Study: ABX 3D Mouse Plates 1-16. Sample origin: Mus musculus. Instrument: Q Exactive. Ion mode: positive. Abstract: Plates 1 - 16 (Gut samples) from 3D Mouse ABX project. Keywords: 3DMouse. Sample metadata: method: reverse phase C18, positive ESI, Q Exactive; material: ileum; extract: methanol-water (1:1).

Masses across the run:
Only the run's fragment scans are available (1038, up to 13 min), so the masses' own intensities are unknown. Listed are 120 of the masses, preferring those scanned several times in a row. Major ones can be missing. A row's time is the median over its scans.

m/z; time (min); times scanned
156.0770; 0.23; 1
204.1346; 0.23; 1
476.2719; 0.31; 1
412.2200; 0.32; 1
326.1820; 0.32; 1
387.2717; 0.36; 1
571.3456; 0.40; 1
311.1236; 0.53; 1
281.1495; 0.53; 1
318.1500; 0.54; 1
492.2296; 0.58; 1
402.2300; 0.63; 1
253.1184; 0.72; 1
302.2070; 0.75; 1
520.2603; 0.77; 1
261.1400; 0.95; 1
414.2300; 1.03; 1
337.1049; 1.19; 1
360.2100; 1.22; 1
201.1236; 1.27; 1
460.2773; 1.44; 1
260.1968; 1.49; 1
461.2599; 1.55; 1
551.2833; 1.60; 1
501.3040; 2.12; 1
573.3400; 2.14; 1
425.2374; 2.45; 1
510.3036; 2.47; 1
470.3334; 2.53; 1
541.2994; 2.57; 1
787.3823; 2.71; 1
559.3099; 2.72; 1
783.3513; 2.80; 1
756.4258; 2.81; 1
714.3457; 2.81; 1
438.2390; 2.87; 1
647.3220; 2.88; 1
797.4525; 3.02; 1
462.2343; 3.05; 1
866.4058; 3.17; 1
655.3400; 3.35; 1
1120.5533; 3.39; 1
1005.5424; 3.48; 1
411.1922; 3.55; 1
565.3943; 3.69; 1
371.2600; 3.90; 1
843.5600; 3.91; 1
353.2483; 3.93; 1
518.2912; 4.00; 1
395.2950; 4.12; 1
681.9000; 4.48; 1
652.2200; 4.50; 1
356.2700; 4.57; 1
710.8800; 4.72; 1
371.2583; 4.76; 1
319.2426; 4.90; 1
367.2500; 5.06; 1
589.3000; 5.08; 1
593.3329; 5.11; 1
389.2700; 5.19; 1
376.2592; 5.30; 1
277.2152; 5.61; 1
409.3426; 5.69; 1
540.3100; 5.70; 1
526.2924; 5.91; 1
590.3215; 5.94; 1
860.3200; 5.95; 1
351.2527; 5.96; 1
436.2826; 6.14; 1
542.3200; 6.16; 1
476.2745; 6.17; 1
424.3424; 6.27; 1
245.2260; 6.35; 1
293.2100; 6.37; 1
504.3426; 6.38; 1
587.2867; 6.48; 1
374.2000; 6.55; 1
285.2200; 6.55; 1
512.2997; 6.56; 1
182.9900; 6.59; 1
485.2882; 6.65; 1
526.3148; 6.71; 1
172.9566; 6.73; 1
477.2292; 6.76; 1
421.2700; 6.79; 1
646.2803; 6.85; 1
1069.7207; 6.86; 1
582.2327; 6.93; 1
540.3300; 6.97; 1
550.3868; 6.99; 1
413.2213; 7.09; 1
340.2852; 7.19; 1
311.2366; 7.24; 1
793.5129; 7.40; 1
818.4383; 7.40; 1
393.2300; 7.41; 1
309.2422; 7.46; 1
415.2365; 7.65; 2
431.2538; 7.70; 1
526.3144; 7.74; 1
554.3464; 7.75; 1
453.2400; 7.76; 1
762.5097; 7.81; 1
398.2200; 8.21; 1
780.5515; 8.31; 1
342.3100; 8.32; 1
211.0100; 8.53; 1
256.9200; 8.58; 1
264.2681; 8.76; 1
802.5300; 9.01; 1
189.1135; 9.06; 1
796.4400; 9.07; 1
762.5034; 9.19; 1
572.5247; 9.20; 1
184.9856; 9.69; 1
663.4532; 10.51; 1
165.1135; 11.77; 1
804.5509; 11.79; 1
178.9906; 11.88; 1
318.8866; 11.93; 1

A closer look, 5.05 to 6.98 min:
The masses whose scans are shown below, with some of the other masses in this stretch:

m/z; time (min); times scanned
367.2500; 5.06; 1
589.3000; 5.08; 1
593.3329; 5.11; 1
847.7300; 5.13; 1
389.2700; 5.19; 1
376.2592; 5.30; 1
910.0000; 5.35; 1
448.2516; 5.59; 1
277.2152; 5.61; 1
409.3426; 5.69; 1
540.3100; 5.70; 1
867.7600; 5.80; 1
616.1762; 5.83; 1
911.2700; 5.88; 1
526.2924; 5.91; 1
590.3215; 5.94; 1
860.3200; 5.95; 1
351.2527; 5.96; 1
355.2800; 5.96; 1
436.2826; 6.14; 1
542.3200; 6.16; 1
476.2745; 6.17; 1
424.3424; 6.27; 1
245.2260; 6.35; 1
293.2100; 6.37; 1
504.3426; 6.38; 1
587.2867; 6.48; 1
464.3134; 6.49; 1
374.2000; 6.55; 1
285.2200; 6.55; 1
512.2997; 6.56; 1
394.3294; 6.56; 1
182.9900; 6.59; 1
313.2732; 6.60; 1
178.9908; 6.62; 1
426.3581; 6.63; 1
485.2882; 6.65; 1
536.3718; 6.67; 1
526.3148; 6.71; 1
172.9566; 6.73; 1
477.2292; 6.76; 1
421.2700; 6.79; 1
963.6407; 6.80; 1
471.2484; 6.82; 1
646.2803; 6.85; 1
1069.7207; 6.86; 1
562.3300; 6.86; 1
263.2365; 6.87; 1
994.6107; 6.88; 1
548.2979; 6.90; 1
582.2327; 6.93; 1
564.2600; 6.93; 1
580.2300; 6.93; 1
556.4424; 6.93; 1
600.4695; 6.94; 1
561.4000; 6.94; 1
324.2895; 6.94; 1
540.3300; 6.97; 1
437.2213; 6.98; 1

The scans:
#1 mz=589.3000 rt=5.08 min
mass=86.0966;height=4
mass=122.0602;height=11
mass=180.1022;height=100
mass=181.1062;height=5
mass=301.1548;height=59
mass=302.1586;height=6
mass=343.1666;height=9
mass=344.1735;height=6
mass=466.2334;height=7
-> C33H41N4O6+; most likely C33H40N4O6 as [M+H]+. No structure assigned. Estimated probability 0.96. Likely class: Tetrapyrroles and derivatives.
Ranked candidates for C33H40N4O6 [M+H]+:
0.23 C=CC1=C(C)C(Cc2[nH]c(Cc3[nH]c(CC4NC(=O)C(C)=C4C=C)c(C)c3CCC(=O)O)c(CCC(=O)O)c2C)NC1=O
0.03 CCC1=C(C)C(=O)NC1=Cc1[nH]c(Cc2[nH]c(C=C3NC(=O)C(C)=C3CC)c(C)c2CCC(=O)O)c(CCC(=O)O)c1C
0.03 C=CC1=C(C)C(Cc2[nH]c(Cc3[nH]c(CC4NC(=O)C(C=C)=C4C)c(C)c3CCC(=O)O)c(CCC(=O)O)c2C)NC1=O (in silico)
0.71 none of these
Assigned peaks:
466.2334 = C26H32N3O5+
343.1666 = C19H23N2O4+
301.1548 = C17H21N2O3+
180.1022 = C10H14NO2+
122.0602 = C7H8NO+
86.0966 = C5H12N+

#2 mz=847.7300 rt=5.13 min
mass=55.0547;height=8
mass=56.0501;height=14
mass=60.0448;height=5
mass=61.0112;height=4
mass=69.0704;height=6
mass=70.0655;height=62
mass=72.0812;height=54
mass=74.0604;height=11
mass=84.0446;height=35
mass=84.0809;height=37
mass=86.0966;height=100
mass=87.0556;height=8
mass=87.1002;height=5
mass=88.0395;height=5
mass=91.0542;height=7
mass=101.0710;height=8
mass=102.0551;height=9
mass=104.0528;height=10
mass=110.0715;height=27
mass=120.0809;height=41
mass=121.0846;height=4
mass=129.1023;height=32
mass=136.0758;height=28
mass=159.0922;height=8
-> By mass alone: 159.0922 C10H11N2+, 136.0758 C8H10NO+, 120.0809 C8H10N+, 102.0551 C4H8NO2+, 101.0710 C4H9N2O+, 91.0542 C7H7+, 88.0395 C3H6NO2+, 87.0556 C3H7N2O+, 86.0966 C5H12N+, 84.0809 C5H10N+, 84.0446 C4H6NO+, 74.0604 C3H8NO+, 72.0812 C4H10N+, 70.0655 C4H8N+, 69.0704 C5H9+, 60.0448 C2H6NO+, 56.0501 C3H6N+, 55.0547 C4H7+. Often a marker: 136.0758 (tyrosine immonium), 120.0809 (phenylalanine immonium), 86.0966 (leucine or isoleucine immonium); isomers are possible. Formula: undetermined. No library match.

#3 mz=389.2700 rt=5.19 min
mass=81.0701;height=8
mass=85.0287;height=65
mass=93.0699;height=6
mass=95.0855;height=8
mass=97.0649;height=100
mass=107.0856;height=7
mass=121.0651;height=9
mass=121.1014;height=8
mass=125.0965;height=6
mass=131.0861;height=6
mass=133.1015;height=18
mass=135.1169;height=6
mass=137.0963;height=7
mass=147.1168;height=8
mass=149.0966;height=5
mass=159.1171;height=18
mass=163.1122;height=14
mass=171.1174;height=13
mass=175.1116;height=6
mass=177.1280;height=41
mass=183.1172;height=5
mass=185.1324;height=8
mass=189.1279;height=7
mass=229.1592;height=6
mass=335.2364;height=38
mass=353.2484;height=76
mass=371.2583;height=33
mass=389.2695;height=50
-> Ion formula C24H37O4+; adduct and structure open. Estimated probability 1.00. Likely class: Steroids and steroid derivatives.
Assigned peaks:
389.2695 = precursor
371.2583 = C24H35O3+ (H2O lost)
353.2484 = C24H33O2+ (2 H2O lost)
335.2364 = C24H31O+ (3 H2O lost)
229.1592 = C16H21O+
189.1279 = C13H17O+
185.1324 = C14H17+
183.1172 = C14H15+
177.1280 = C12H17O+
175.1116 = C12H15O+
171.1174 = C13H15+
163.1122 = C11H15O+
159.1171 = C12H15+
149.0966 = C10H13O+
147.1168 = C11H15+
137.0963 = C9H13O+
135.1169 = C10H15+
133.1015 = C10H13+
131.0861 = C10H11+
125.0965 = C8H13O+
121.1014 = C9H13+
121.0651 = C8H9O+
107.0856 = C8H11+
97.0649 = C6H9O+
95.0855 = C7H11+
93.0699 = C7H9+
85.0287 = C4H5O2+
81.0701 = C6H9+

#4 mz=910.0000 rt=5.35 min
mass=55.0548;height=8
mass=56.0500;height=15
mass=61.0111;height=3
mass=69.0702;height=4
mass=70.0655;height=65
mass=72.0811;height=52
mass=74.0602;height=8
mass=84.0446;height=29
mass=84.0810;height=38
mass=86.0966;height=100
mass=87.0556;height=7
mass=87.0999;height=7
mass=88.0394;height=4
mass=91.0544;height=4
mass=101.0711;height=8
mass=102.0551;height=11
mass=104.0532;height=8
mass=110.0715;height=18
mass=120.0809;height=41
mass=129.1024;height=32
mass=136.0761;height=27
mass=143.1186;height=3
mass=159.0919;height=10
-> By mass alone: 159.0919 C10H11N2+, 136.0761 C8H10NO+, 129.1024 C6H13N2O+, 120.0809 C8H10N+, 102.0551 C4H8NO2+, 101.0711 C4H9N2O+, 87.0556 C3H7N2O+, 86.0966 C5H12N+, 84.0810 C5H10N+, 84.0446 C4H6NO+, 74.0602 C3H8NO+, 72.0811 C4H10N+, 70.0655 C4H8N+, 56.0500 C3H6N+, 55.0548 C4H7+. Often a marker: 136.0761 (tyrosine immonium), 120.0809 (phenylalanine immonium), 86.0966 (leucine or isoleucine immonium); isomers are possible. Formula: undetermined. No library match.

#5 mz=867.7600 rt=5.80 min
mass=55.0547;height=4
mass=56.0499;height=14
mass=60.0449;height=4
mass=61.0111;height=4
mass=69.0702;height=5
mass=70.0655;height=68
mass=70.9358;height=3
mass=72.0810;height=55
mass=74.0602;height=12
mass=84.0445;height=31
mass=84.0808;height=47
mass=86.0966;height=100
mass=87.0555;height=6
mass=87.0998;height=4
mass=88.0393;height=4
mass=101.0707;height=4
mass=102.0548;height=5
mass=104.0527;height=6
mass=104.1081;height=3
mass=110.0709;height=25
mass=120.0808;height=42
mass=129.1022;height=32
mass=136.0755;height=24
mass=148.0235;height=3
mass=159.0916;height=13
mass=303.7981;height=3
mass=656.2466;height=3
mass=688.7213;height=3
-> By mass alone: 159.0916 C10H11N2+, 120.0808 C8H10N+, 110.0709 C5H8N3+, 87.0555 C3H7N2O+, 86.0966 C5H12N+, 84.0808 C5H10N+, 84.0445 C4H6NO+, 74.0602 C3H8NO+, 72.0810 C4H10N+, 70.0655 C4H8N+, 69.0702 C5H9+, 56.0499 C3H6N+. Often a marker: 120.0808 (phenylalanine immonium), 110.0709 (histidine immonium), 86.0966 (leucine or isoleucine immonium); isomers are possible. Formula: undetermined. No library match.

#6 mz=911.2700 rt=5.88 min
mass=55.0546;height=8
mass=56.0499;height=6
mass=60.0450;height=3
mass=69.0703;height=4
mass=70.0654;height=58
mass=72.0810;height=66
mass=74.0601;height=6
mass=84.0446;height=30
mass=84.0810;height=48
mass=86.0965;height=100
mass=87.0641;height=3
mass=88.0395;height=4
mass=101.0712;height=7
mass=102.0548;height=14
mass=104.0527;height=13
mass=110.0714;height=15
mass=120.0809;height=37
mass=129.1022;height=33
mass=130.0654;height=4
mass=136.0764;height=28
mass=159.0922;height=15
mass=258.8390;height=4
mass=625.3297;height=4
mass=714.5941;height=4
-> By mass alone: 159.0922 C10H11N2+, 136.0764 C8H10NO+, 120.0809 C8H10N+, 110.0714 C5H8N3+, 102.0548 C4H8NO2+, 101.0712 C4H9N2O+, 86.0965 C5H12N+, 84.0810 C5H10N+, 84.0446 C4H6NO+, 74.0601 C3H8NO+, 72.0810 C4H10N+, 70.0654 C4H8N+, 56.0499 C3H6N+, 55.0546 C4H7+. Often a marker: 136.0764 (tyrosine immonium), 120.0809 (phenylalanine immonium), 86.0965 (leucine or isoleucine immonium); isomers are possible. Formula: undetermined. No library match.

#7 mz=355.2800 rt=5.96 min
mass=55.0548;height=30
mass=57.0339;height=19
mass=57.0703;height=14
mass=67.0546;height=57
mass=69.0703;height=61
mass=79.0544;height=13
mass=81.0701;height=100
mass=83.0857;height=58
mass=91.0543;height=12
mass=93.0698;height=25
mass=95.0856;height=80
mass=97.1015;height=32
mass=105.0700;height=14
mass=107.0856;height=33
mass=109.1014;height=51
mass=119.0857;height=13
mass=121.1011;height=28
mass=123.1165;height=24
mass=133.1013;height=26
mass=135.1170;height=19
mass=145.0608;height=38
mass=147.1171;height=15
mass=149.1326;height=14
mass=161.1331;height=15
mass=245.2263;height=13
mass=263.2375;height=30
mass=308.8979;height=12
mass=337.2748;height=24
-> Ion C19H40NaO4+; neutral C19H40O4, RDBE 0; structure open.
Assigned peaks:
263.2375 = C18H31O+
245.2263 = C18H29+
161.1331 = C12H17+
149.1326 = C11H17+
147.1171 = C11H15+
135.1170 = C10H15+
133.1013 = C10H13+
123.1165 = C9H15+
121.1011 = C9H13+
119.0857 = C9H11+
109.1014 = C8H13+
107.0856 = C8H11+
105.0700 = C8H9+
97.1015 = C7H13+
95.0856 = C7H11+
93.0698 = C7H9+
91.0543 = C7H7+
83.0857 = C6H11+
81.0701 = C6H9+
79.0544 = C6H7+
69.0703 = C5H9+
67.0546 = C5H7+
57.0703 = C4H9+
57.0339 = C3H5O+
55.0548 = C4H7+

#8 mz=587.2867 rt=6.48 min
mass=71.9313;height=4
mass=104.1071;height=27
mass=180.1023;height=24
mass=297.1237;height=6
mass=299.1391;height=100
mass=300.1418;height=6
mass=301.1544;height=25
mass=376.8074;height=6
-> C33H39N4O6+; most likely C33H38N4O6 as [M+H]+. No structure assigned. Estimated probability 0.95. Likely class: Tetrapyrroles and derivatives.
Ranked candidates for C33H38N4O6 [M+H]+:
0.44 C=CC1=C(C)C(=Cc2[nH]c(Cc3[nH]c(CC4NC(=O)C(C)=C4C=C)c(C)c3CCC(=O)O)c(CCC(=O)O)c2C)NC1=O
0.56 none of these
Assigned peaks:
301.1544 = C17H21N2O3+
299.1391 = C17H19N2O3+
297.1237 = C17H17N2O3+
180.1023 = C10H14NO2+
104.1071 = C5H14NO+

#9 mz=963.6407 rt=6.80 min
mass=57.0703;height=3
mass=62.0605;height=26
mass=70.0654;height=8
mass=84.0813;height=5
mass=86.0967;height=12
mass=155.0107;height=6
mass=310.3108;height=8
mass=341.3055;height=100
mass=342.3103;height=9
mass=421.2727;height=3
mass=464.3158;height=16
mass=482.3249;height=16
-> Best ion formula, uncertain: C46H97N2O14P2+. Estimated probability 0.89. Likely class: Glycerophospholipids.
Assigned peaks:
341.3055 = C21H41O3+
310.3108 = C20H40NO+
155.0107 = C3H8O5P+
86.0967 = C5H12N+
84.0813 = C5H10N+
70.0654 = C4H8N+
62.0605 = C2H8NO+

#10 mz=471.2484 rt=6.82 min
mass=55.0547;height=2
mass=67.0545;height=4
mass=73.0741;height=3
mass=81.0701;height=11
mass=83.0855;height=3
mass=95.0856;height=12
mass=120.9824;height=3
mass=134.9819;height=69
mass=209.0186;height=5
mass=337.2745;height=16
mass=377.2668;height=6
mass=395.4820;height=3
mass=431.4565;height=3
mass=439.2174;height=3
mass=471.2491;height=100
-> [M+Na]+ of C22H41O7P; a weak lead is CCCCCC=CCC=CCCCCCCCC(=O)OCC(O)COP(=O)(O)OC or something close to it. Estimated probability 0.55.
Assigned peaks:
471.2491 = precursor
377.2668 = C21H38NaO4+ (CH3O3P lost)
337.2745 = C21H37O3+
209.0186 = C4H11NaO6P+
134.9819 = CH5NaO4P+
95.0856 = C7H11+
83.0855 = C6H11+
81.0701 = C6H9+
67.0545 = C5H7+

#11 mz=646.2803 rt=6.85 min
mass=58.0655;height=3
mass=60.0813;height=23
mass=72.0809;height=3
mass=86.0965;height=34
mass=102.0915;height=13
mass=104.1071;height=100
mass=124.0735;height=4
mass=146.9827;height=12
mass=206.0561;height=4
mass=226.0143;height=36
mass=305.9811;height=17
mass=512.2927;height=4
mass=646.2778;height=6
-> By mass alone: 104.1071 C5H14NO+, 102.0915 C5H12NO+, 86.0965 C5H12N+, 60.0813 C3H10N+. Often a marker: 104.1071 (choline), 86.0965 (leucine or isoleucine immonium); isomers are possible. Candidate ion formulas, none certain: C24H50NNaO15P+ 0.20. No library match.

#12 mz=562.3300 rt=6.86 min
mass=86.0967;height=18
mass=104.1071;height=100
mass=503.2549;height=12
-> A weak lead: LPC 18:0, C26H54NO7P, [M+K]+. Estimated probability 0.56.
Assigned peaks:
503.2549 = C23H45KO7P+ (C3H9N lost)
104.1071 = C5H14NO+
86.0967 = C5H12N+

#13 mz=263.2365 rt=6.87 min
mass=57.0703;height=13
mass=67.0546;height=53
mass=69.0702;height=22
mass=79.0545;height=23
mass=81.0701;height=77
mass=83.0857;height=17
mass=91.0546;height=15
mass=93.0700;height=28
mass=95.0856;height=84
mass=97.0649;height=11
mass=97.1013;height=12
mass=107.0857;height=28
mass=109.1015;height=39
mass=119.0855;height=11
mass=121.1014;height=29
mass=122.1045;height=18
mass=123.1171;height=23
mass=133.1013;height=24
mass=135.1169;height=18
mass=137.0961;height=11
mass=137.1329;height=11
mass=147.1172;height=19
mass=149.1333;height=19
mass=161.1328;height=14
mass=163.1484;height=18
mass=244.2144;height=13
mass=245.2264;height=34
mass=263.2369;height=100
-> Ion formula C18H31O+; adduct and structure open. Estimated probability 1.00.
Assigned peaks:
263.2369 = precursor
245.2264 = C18H29+ (H2O lost)
163.1484 = C12H19+
161.1328 = C12H17+
149.1333 = C11H17+
147.1172 = C11H15+
137.1329 = C10H17+
137.0961 = C9H13O+
135.1169 = C10H15+
133.1013 = C10H13+
123.1171 = C9H15+
121.1014 = C9H13+
119.0855 = C9H11+
109.1015 = C8H13+
107.0857 = C8H11+
97.1013 = C7H13+
97.0649 = C6H9O+
95.0856 = C7H11+
93.0700 = C7H9+
91.0546 = C7H7+
83.0857 = C6H11+
81.0701 = C6H9+
79.0545 = C6H7+
69.0702 = C5H9+
67.0546 = C5H7+
57.0703 = C4H9+

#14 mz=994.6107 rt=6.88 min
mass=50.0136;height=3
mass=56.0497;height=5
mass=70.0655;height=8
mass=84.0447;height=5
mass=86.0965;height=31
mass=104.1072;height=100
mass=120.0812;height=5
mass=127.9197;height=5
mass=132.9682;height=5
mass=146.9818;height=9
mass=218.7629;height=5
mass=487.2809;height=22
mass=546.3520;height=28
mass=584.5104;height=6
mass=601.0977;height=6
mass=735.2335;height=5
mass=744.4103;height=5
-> By mass alone: 120.0812 C8H10N+, 104.1072 C5H14NO+, 86.0965 C5H12N+, 70.0655 C4H8N+. Often a marker: 104.1072 (choline), 86.0965 (leucine or isoleucine immonium); isomers are possible. Formula: undetermined. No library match.

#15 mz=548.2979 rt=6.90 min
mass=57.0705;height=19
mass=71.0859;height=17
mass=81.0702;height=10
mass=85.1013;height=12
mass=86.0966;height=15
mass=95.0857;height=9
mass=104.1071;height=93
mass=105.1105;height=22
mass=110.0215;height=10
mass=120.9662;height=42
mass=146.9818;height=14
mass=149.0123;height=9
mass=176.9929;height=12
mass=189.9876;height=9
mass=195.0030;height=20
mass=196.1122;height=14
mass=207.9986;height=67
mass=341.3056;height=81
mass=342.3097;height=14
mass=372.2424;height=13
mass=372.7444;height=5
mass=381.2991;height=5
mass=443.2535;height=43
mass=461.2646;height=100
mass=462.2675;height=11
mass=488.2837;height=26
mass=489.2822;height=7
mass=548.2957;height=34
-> A weak lead: LPS 18:0, C24H48NO9P, [M+Na]+. Estimated probability 0.67.
Assigned peaks:
548.2957 = precursor
443.2535 = C21H41NaO6P+
341.3056 = C21H41O3+
207.9986 = C3H8NNaO6P+
196.1122 = C14H14N+
195.0030 = C3H9NaO6P+
189.9876 = C3H6NNaO5P+
176.9929 = C3H7NaO5P+
146.9818 = C2H5NaO4P+
110.0215 = C3H5NNaO2+
104.1071 = C5H14NO+
95.0857 = C7H11+
86.0966 = C5H12N+
85.1013 = C6H13+
81.0702 = C6H9+
71.0859 = C5H11+
57.0705 = C4H9+

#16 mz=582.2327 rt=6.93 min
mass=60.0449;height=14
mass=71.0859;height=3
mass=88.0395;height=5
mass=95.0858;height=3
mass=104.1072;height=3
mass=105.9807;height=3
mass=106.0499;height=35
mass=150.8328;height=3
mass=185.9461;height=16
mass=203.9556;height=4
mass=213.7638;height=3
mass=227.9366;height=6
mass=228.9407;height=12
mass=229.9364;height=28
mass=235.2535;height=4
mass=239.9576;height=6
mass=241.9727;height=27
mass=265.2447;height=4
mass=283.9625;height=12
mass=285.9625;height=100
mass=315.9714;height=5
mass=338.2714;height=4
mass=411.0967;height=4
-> By mass alone: 106.0499 C3H8NO3+, 88.0395 C3H6NO2+, 60.0449 C2H6NO+. Formula: undetermined. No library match.

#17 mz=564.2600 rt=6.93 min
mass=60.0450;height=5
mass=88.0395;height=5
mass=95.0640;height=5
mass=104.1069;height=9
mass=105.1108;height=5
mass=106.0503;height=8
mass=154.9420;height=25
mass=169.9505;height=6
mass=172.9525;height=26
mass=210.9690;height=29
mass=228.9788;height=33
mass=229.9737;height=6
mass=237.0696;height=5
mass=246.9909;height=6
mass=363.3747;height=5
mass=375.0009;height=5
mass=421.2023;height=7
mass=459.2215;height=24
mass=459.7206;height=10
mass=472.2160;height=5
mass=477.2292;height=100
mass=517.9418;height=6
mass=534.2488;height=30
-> Losses from the precursor: CH2O to 534.2488. By mass alone: 106.0503 C3H8NO3+, 104.1069 C5H14NO+, 88.0395 C3H6NO2+. Candidate ion formulas, none certain: C27H43NNaO8S+ 0.11. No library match.

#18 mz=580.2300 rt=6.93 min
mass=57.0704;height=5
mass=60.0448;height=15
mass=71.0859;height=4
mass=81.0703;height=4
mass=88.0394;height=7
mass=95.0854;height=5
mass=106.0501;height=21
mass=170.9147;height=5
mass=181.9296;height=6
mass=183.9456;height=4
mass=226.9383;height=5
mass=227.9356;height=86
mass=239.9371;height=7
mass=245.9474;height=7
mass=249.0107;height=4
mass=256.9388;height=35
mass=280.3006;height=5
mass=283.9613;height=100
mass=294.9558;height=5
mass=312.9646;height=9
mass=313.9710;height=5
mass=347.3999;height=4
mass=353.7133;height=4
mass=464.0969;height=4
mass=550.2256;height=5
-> By mass alone: 106.0501 C3H8NO3+, 95.0854 C7H11+, 88.0394 C3H6NO2+, 60.0448 C2H6NO+, 57.0704 C4H9+. Formula: undetermined. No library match.

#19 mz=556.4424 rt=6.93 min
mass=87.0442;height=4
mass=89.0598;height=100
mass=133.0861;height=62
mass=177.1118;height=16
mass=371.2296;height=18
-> Likely Octaethylene glycol monododecyl ether, CCCCCCCCCCCCOCCOCCOCCOCCOCCOCCOCCOCCO or a close isomer (C28H58O9, [M+NH4]+). Estimated probability 0.74.
Assigned peaks:
371.2296 = C16H35O9+
177.1118 = C8H17O4+
133.0861 = C6H13O3+
89.0598 = C4H9O2+

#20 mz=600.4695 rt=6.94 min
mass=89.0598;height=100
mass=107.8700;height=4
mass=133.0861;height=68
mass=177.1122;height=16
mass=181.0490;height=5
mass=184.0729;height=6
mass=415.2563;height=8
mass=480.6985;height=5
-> Likely Polidocanol, CCCCCCCCCCCCOCCOCCOCCOCCOCCOCCOCCOCCOCCO or a close isomer (C30H62O10, [M+NH4]+). Estimated probability 0.86. Likely class: Organooxygen compounds.
Assigned peaks:
415.2563 = C18H39O10+
181.0490 = C9H9O4+
177.1122 = C8H17O4+
133.0861 = C6H13O3+
89.0598 = C4H9O2+

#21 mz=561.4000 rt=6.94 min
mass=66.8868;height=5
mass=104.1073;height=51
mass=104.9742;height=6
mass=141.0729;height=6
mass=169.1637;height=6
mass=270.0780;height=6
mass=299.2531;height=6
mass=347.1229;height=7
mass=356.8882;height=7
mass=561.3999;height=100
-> Appears at about the same time as scan 19, and the two masses fit one molecule, C28H58O9, as [M+NH4]+ there and [M+Na]+ here. That would make the ion C28H58NaO9+.

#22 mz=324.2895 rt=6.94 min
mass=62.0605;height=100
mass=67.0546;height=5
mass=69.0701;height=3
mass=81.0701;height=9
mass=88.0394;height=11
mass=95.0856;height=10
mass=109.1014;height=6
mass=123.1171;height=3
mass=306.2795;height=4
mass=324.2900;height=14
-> A weak lead: NAE 18:2, C20H37NO2, [M+H]+. Estimated probability 0.66.
Assigned peaks:
324.2900 = precursor
109.1014 = C8H13+
95.0856 = C7H11+
88.0394 = C3H6NO2+
81.0701 = C6H9+
67.0546 = C5H7+
62.0605 = C2H8NO+

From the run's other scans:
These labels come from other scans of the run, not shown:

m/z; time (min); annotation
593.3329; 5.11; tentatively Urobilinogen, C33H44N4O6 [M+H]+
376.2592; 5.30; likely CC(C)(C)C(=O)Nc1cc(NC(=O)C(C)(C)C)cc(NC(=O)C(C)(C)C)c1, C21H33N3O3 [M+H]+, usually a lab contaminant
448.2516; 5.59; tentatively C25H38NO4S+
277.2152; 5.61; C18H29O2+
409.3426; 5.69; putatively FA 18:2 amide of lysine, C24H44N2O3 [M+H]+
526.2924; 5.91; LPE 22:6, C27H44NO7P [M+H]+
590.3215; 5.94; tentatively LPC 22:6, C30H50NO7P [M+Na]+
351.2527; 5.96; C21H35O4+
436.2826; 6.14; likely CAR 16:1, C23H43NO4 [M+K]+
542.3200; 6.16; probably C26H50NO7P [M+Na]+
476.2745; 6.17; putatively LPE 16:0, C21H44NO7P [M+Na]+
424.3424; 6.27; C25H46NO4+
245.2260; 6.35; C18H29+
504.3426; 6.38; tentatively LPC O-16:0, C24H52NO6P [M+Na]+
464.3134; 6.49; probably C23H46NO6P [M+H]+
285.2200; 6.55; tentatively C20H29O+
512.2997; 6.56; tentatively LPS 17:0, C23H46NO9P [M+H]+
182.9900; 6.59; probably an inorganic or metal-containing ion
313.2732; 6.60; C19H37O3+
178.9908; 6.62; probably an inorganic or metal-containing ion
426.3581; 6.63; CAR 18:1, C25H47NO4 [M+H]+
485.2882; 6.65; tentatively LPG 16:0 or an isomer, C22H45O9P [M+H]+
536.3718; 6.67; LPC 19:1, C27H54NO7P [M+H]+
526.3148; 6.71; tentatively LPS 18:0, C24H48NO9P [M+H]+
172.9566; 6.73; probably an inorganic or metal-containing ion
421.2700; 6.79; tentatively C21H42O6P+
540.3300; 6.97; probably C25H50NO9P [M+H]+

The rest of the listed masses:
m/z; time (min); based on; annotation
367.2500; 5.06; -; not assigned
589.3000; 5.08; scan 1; probably C33H40N4O6 [M+H]+
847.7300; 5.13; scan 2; not assigned
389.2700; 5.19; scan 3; C24H37O4+
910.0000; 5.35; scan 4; not assigned
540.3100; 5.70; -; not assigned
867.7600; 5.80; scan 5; not assigned
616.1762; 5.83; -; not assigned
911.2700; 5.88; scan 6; not assigned
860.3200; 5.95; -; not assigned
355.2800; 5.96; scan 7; C19H40NaO4+
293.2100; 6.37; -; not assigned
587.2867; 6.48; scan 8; probably C33H38N4O6 [M+H]+
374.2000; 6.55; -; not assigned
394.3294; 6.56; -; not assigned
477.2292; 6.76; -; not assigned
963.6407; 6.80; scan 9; tentatively C46H97N2O14P2+
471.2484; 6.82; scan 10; tentatively CCCCCC=CCC=CCCCCCCCC(=O)OCC(O)COP(=O)(O)OC or an isomer, C22H41O7P [M+Na]+
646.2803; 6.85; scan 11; not assigned
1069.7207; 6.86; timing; probably [2M+Na]+ of the molecule that gives 562.3300 (tentatively LPC 18:0)
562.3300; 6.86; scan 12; tentatively LPC 18:0, C26H54NO7P [M+K]+
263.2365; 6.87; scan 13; C18H31O+
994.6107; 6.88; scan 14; not assigned
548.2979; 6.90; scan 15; tentatively LPS 18:0, C24H48NO9P [M+Na]+
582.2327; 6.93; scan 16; not assigned
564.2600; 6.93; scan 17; not assigned
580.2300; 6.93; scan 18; not assigned
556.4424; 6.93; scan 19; likely Octaethylene glycol monododecyl ether or an isomer, C28H58O9 [M+NH4]+, usually a lab contaminant
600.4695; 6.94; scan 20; likely Polidocanol or an isomer, C30H62O10 [M+NH4]+, usually a lab contaminant
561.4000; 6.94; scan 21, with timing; probably [M+Na]+ of the molecule that gives 556.4424 (likely Octaethylene glycol monododecyl ether or an isomer), usually a lab contaminant
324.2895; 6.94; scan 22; tentatively NAE 18:2, C20H37NO2 [M+H]+
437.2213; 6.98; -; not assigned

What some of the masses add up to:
- At 6.86 min, 2 masses probably come from one molecule, tentatively LPC 18:0 (C26H54NO7P): 562.3300 [M+K]+ and 1069.7207 [2M+Na]+.
- At 6.93 min, 2 masses probably come from one molecule, likely Octaethylene glycol monododecyl ether or an isomer (C28H58O9), usually a lab contaminant: 556.4424 [M+NH4]+ and 561.4000 [M+Na]+.